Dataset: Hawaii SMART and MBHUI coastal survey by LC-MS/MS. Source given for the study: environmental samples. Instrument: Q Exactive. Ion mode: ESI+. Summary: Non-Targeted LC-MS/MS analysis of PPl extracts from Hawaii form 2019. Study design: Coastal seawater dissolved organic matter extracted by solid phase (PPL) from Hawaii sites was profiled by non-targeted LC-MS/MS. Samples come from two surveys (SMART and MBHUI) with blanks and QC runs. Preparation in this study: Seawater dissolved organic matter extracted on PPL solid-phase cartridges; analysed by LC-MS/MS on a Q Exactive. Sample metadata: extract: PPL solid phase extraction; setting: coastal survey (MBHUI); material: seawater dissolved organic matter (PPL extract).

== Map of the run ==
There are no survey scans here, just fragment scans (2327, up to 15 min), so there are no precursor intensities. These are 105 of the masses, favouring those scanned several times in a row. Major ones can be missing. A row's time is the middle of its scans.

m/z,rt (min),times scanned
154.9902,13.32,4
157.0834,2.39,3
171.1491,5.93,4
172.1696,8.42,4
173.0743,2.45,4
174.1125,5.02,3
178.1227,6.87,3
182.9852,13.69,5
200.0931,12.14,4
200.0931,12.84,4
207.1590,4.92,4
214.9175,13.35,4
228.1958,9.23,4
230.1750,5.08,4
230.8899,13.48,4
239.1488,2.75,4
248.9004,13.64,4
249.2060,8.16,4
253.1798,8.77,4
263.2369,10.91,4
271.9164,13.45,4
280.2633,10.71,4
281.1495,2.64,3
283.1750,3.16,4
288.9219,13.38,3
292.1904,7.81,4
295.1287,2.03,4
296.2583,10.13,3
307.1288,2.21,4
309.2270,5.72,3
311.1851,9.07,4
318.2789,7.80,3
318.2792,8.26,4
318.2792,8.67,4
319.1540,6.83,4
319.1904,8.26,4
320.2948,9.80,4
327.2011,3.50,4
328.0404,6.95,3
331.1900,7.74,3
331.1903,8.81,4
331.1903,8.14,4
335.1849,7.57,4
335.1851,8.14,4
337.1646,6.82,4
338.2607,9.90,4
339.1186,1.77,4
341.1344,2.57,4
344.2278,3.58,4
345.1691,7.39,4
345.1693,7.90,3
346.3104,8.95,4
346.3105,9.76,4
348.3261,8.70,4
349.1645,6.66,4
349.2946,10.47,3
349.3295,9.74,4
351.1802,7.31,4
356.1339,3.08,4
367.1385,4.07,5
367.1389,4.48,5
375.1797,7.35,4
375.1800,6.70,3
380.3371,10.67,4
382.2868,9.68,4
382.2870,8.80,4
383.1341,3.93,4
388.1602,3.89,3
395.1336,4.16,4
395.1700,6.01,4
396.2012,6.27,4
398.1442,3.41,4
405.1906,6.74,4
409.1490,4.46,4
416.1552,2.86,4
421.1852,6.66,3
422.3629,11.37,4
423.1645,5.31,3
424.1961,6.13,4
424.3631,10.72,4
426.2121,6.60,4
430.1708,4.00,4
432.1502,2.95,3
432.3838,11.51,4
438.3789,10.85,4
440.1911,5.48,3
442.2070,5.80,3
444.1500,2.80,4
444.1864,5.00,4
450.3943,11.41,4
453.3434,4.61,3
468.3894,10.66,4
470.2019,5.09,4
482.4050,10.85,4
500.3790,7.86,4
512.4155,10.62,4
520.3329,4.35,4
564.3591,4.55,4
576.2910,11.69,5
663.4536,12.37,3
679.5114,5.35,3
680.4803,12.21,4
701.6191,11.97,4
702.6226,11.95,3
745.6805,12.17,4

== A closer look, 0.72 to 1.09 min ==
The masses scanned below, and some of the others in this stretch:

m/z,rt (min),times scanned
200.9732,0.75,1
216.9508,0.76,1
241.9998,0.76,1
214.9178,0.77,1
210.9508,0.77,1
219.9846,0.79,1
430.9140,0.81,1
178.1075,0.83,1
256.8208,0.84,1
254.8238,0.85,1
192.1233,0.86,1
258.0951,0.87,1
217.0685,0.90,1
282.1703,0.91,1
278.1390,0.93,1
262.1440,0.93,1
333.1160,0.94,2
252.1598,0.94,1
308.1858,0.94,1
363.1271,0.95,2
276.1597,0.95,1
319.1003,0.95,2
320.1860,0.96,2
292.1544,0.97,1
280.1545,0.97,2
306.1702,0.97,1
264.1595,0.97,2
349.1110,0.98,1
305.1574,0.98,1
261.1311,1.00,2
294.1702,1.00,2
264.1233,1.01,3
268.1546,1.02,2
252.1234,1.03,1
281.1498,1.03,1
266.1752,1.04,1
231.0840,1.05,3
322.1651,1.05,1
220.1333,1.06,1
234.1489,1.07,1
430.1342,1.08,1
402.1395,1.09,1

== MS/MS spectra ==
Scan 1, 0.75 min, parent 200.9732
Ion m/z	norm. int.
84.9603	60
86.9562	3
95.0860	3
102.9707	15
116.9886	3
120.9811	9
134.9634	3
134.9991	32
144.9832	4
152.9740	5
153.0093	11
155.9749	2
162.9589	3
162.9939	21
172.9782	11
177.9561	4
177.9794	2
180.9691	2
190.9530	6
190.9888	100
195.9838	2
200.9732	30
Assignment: Reads as calcium adduct ion (CaC8H3NO3+). (p = 0.93)

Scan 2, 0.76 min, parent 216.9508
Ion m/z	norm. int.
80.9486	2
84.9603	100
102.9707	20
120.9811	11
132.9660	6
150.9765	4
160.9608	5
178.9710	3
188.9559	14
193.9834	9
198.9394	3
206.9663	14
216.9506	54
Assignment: Reads as inorganic or metal-containing ion. (p = 0.80)

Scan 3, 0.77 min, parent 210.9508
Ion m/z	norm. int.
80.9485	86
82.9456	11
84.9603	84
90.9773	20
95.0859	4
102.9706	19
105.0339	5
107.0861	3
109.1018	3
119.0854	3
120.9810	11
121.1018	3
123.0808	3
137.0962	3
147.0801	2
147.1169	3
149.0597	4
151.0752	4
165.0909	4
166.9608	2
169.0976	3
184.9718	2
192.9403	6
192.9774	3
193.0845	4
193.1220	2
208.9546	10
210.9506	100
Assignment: Reads as inorganic or metal-containing ion. (p = 0.80)

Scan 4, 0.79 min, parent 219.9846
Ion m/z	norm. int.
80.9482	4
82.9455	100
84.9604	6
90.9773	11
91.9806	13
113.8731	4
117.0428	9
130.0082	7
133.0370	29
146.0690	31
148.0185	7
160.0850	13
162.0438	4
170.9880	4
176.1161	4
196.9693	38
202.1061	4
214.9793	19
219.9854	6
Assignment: Reads as inorganic or metal-containing ion. (p = 0.80)

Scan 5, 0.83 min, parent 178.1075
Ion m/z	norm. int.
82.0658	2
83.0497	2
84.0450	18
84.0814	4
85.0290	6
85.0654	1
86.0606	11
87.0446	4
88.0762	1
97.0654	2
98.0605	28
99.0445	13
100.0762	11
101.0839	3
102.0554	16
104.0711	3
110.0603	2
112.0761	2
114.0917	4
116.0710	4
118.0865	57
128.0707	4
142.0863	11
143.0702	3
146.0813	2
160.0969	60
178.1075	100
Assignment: Likely formula C7H15NO4 ([M+H]+, ion C7H16NO4+). (p = 0.90).
Peaks:
- 82.0658 = C5H8N+
- 84.0450 = C4H6NO+
- 84.0814 = C5H10N+ (C2H6O4 lost)
- 85.0290 = C4H5O2+
- 86.0606 = C4H8NO+ (C3H8O3 lost)
- 87.0446 = C4H7O2+ (C3H9NO2 lost)
- 98.0605 = C5H8NO+
- 99.0445 = C5H7O2+
- 100.0762 = C5H10NO+ (C2H6O3 lost)
- 102.0554 = C4H8NO2+ (C3H8O2 lost)
- 104.0711 = C4H10NO2+ (C3H6O2 lost)
- 114.0917 = C6H12NO+ (CH2O2 + H2O lost)
- 116.0710 = C5H10NO2+ (C2H6O2 lost)
- 118.0865 = C5H12NO2+ (C2H4O2 lost)
- 128.0707 = C6H10NO2+
- 142.0863 = C7H12NO2+ (2 H2O lost)
- 143.0702 = C7H11O3+ (H2O + NH3 lost)
- 160.0969 = C7H14NO3+ (H2O lost)
- 178.1075 = C7H16NO4+ precursor

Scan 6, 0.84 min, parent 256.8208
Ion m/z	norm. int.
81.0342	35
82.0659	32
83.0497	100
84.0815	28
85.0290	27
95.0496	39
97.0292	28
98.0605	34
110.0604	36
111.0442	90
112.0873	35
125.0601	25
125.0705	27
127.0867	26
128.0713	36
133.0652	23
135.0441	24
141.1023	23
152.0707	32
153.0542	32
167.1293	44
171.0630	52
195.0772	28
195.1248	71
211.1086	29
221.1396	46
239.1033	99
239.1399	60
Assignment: Reads as inorganic or metal-containing ion. A better scan would help confirm this. (p = 0.78)

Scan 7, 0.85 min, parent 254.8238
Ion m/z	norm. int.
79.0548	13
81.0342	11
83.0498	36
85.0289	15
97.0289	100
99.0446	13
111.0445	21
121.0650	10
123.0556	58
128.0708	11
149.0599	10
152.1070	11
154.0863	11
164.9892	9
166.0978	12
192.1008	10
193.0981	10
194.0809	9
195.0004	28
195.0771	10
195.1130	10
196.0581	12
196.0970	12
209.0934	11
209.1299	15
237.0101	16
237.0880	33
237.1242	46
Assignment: Reads as inorganic or metal-containing ion. A better scan would help confirm this. (p = 0.78)

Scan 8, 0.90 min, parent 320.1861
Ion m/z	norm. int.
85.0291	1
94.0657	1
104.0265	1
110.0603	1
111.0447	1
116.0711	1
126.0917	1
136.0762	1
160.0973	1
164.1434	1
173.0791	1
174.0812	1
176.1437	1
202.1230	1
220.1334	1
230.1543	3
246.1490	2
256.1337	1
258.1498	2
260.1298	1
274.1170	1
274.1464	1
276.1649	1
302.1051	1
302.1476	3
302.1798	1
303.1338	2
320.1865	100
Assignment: Neutral losses: C2H6O to 274.1464. Small ions: 164.1434 C11H18N+, 160.0973 C7H14NO3+, 136.0762 C8H10NO+, 126.0917 C7H12NO+, 116.0711 C5H10NO2+, 111.0447 C6H7O2+, 110.0603 C6H8NO+, 94.0657 C6H8N+, 85.0291 C4H5O2+.

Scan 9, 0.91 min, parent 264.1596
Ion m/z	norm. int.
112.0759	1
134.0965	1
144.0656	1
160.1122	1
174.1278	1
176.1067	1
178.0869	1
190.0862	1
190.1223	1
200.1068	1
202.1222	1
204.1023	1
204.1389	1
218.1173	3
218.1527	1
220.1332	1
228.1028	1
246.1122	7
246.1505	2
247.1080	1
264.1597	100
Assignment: Ion formula C15H22NO3+; adduct and structure open. (p = 0.95).
Peaks:
- 112.0759 = C6H10NO+
- 134.0965 = C9H12N+
- 144.0656 = C6H10NO3+
- 160.1122 = C11H14N+
- 174.1278 = C12H16N+ (C3H6O3 lost)
- 176.1067 = C11H14NO+ (C4H8O2 lost)
- 178.0869 = C10H12NO2+ (C5H10O lost)
- 190.0862 = C11H12NO2+ (C4H10O lost)
- 190.1223 = C12H16NO+ (C3H6O2 lost)
- 200.1068 = C13H14NO+
- 204.1023 = C12H14NO2+ (C3H8O lost)
- 204.1389 = C13H18NO+ (C2H4O2 lost)
- 218.1173 = C13H16NO2+ (C2H6O lost)
- 220.1332 = C13H18NO2+ (C2H4O lost)
- 246.1505 = C15H20NO2+ (H2O lost)
- 264.1597 = C15H22NO3+ precursor

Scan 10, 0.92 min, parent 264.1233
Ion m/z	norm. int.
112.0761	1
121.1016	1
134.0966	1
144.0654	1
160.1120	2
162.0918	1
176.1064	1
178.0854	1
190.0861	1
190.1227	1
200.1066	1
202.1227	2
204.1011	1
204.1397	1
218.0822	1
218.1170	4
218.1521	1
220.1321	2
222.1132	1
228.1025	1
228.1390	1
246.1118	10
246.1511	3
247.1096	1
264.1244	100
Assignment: Ion formula C14H18NO4+; adduct and structure open. A better scan would help confirm this.

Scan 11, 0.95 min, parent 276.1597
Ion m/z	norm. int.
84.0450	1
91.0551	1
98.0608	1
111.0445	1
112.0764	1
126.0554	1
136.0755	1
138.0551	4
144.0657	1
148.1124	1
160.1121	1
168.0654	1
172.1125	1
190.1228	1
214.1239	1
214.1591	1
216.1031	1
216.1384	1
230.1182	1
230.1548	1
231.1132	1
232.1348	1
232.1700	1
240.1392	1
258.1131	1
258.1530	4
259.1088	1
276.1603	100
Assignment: Ion formula C16H22NO3+; adduct and structure open. (p = 1.00).
Peaks:
- 84.0450 = C4H6NO+
- 91.0551 = C7H7+
- 98.0608 = C5H8NO+
- 111.0445 = C6H7O2+
- 112.0764 = C6H10NO+
- 126.0554 = C6H8NO2+
- 136.0755 = C8H10NO+
- 138.0551 = C7H8NO2+
- 144.0657 = C6H10NO3+
- 148.1124 = C10H14N+
- 160.1121 = C11H14N+
- 168.0654 = C8H10NO3+
- 172.1125 = C12H14N+
- 190.1228 = C12H16NO+ (C4H6O2 lost)
- 214.1239 = C14H16NO+ (C2H6O2 lost)
- 214.1591 = C15H20N+ (CH2O3 lost)
- 216.1031 = C13H14NO2+ (C3H8O lost)
- 216.1384 = C14H18NO+ (C2H4O2 lost)
- 230.1182 = C14H16NO2+ (C2H6O lost)
- 230.1548 = C15H20NO+ (CH2O2 lost)
- 232.1348 = C14H18NO2+ (C2H4O lost)
- 232.1700 = C15H22NO+ (CO2 lost)
- 240.1392 = C16H18NO+ (2 H2O lost)
- 276.1603 = C16H22NO3+ precursor
Structure candidates for C16H21NO3 [M+H]+, most likely first:
- O=C1CC2=C(CCCN3CCC4=CCC(O)CC423)CO1, p=0.11
- Annotine, CC12CC34C5CCCN3CC=CC4(O)C1CC5OC2=O, p=0.07
- Annotinine, CC1CC23C4CCCN2CC2OC2C13C1CC4OC1=O, p=0.05
- not listed, p=0.77

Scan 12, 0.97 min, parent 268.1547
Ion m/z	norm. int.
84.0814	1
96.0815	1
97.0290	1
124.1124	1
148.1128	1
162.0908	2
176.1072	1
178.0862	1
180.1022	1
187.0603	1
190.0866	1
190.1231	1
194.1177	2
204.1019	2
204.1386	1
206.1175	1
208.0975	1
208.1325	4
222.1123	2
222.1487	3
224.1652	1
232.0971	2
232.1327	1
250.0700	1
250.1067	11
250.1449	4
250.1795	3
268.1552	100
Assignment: Ion formula C14H22NO4+; adduct and structure open.

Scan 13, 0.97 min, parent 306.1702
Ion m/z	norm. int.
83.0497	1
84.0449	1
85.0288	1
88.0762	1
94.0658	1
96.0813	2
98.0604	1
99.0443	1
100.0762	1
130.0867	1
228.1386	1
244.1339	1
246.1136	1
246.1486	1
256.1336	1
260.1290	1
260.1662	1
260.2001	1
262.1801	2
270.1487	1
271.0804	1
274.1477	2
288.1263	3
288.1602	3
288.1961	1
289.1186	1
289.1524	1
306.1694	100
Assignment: Ion formula C17H24NO4+; adduct and structure open. (p = 0.95).
Peaks:
- 83.0497 = C5H7O+
- 84.0449 = C4H6NO+
- 85.0288 = C4H5O2+
- 88.0762 = C4H10NO+
- 94.0658 = C6H8N+
- 96.0813 = C6H10N+
- 98.0604 = C5H8NO+
- 99.0443 = C5H7O2+
- 100.0762 = C5H10NO+
- 130.0867 = C6H12NO2+
- 228.1386 = C15H18NO+ (C2H6O3 lost)
- 244.1339 = C15H18NO2+ (C2H6O2 lost)
- 246.1136 = C14H16NO3+ (C3H8O lost)
- 256.1336 = C16H18NO2+
- 260.1290 = C15H18NO3+ (C2H6O lost)
- 260.1662 = C16H22NO2+ (CH2O2 lost)
- 262.1801 = C16H24NO2+ (CO2 lost)
- 288.1602 = C17H22NO3+ (H2O lost)
- 306.1694 = C17H24NO4+ precursor

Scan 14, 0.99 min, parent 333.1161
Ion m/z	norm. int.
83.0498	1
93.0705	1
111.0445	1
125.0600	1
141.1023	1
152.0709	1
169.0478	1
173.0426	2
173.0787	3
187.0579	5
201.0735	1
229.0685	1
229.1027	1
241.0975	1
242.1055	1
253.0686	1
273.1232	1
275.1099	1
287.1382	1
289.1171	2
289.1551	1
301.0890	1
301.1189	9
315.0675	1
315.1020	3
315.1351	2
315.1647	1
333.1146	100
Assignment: Reads as calcium adduct ion (CaC12H25N2O4S+). (p = 0.61)

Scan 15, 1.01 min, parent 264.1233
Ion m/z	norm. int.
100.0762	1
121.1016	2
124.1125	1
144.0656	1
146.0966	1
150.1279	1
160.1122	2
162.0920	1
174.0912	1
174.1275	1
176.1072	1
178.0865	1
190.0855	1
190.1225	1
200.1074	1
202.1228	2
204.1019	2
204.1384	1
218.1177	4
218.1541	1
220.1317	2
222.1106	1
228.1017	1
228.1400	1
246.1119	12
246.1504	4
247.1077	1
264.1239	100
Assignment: Ion formula C14H18NO4+; adduct and structure open.

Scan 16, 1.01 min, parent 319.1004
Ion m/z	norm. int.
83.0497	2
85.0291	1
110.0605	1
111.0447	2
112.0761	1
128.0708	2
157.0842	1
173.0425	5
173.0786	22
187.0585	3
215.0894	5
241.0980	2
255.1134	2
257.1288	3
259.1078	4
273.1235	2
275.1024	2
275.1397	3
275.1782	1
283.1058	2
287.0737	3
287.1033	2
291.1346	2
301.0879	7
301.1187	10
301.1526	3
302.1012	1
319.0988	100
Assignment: Reads as calcium adduct ion (CaC11H23N2O4S+). (p = 0.56)

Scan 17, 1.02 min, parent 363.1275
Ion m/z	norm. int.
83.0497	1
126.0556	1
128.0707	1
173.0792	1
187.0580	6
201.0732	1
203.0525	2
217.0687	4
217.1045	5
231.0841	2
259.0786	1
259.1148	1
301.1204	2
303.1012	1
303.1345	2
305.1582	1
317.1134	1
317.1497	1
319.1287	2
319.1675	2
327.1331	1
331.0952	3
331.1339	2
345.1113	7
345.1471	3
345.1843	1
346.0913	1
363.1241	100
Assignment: Reads as calcium adduct ion (CaC13H27N2O5S+). (p = 0.54)

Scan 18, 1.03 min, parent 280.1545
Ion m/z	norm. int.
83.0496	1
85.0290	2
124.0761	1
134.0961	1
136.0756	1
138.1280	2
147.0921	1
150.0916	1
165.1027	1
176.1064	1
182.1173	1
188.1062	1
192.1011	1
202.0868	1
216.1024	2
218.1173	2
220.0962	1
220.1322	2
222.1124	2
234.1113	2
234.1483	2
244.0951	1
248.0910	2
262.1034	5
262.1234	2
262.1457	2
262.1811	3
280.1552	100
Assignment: Ion formula C15H22NO4+; adduct and structure open. A better scan would help confirm this.

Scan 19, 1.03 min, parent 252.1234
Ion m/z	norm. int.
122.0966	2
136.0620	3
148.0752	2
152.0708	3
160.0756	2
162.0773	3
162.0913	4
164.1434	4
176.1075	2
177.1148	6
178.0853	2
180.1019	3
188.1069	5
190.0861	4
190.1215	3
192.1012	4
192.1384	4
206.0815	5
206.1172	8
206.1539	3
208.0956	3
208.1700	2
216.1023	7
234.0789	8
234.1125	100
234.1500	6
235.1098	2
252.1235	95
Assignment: Likely formula C13H17NO4 ([M+H]+, ion C13H18NO4+). (p = 0.90).
Peaks:
- 162.0913 = C10H12NO+ (C3H6O3 lost)
- 188.1069 = C12H14NO+ (CH2O2 + H2O lost)
- 206.0815 = C11H12NO3+ (C2H6O lost)
- 216.1023 = C13H14NO2+ (2 H2O lost)
- 234.1125 = C13H16NO3+ (H2O lost)
- 252.1235 = C13H18NO4+ precursor

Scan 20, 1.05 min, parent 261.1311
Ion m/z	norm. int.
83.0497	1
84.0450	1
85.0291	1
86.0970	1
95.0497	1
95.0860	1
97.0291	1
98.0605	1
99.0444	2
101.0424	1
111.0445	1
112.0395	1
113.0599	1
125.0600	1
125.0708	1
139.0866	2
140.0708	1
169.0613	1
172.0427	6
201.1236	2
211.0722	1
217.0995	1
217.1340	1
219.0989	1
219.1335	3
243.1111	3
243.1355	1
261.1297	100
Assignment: Small ions: 140.0708 C7H10NO2+, 139.0866 C7H11N2O+, 112.0395 C5H6NO2+, 98.0605 C5H8NO+, 95.0860 C7H11+, 95.0497 C6H7O+, 86.0970 C5H12N+, 84.0450 C4H6NO+, 83.0497 C5H7O+.

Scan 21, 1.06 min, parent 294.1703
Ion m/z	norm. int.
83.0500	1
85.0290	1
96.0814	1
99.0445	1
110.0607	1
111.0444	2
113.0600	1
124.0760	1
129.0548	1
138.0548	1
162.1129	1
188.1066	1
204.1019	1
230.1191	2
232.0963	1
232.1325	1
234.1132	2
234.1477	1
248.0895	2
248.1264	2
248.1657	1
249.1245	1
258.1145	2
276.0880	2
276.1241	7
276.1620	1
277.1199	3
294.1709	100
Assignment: Ion formula C16H24NO4+; adduct and structure open. A better scan would help confirm this. (p = 0.93).
Peaks:
- 83.0500 = C5H7O+
- 85.0290 = C4H5O2+
- 96.0814 = C6H10N+
- 99.0445 = C5H7O2+
- 110.0607 = C6H8NO+
- 111.0444 = C6H7O2+
- 113.0600 = C6H9O2+
- 124.0760 = C7H10NO+
- 129.0548 = C6H9O3+
- 138.0548 = C7H8NO2+
- 162.1129 = C7H16NO3+
- 188.1066 = C12H14NO+
- 204.1019 = C12H14NO2+ (C4H10O2 lost)
- 230.1191 = C14H16NO2+
- 234.1132 = C13H16NO3+ (C3H8O lost)
- 248.1657 = C15H22NO2+ (CH2O2 lost)
- 294.1709 = C16H24NO4+ precursor

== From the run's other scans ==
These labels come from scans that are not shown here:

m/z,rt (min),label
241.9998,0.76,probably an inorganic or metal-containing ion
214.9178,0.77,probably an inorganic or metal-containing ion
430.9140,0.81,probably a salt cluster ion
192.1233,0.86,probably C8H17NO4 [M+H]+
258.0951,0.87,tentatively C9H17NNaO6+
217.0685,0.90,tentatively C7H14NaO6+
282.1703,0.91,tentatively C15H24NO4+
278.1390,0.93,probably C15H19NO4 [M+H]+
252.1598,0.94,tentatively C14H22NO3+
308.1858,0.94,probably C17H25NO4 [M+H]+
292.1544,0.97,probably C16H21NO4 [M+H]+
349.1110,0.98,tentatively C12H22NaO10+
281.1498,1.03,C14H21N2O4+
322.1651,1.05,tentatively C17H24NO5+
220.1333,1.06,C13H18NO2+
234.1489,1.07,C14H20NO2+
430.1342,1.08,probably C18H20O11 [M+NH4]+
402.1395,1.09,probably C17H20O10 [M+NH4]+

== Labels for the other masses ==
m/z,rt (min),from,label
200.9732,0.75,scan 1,probably a calcium adduct ion
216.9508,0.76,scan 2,probably an inorganic or metal-containing ion
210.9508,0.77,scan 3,probably an inorganic or metal-containing ion
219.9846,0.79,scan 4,probably an inorganic or metal-containing ion
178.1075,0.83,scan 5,probably C7H15NO4 [M+H]+
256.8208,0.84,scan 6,probably an inorganic or metal-containing ion
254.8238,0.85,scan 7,probably an inorganic or metal-containing ion
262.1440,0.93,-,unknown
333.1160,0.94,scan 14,probably a calcium adduct ion
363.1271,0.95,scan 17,probably a calcium adduct ion
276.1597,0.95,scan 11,C16H22NO3+
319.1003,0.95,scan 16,probably a calcium adduct ion
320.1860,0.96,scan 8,unknown
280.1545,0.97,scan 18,probably C15H22NO4+
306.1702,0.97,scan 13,C17H24NO4+
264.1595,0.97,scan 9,C15H22NO3+
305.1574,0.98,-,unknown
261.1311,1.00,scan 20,unknown
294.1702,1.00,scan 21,probably C16H24NO4+
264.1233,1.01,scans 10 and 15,probably C14H18NO4+
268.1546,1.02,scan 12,probably C14H22NO4+
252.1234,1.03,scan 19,probably C13H17NO4 [M+H]+
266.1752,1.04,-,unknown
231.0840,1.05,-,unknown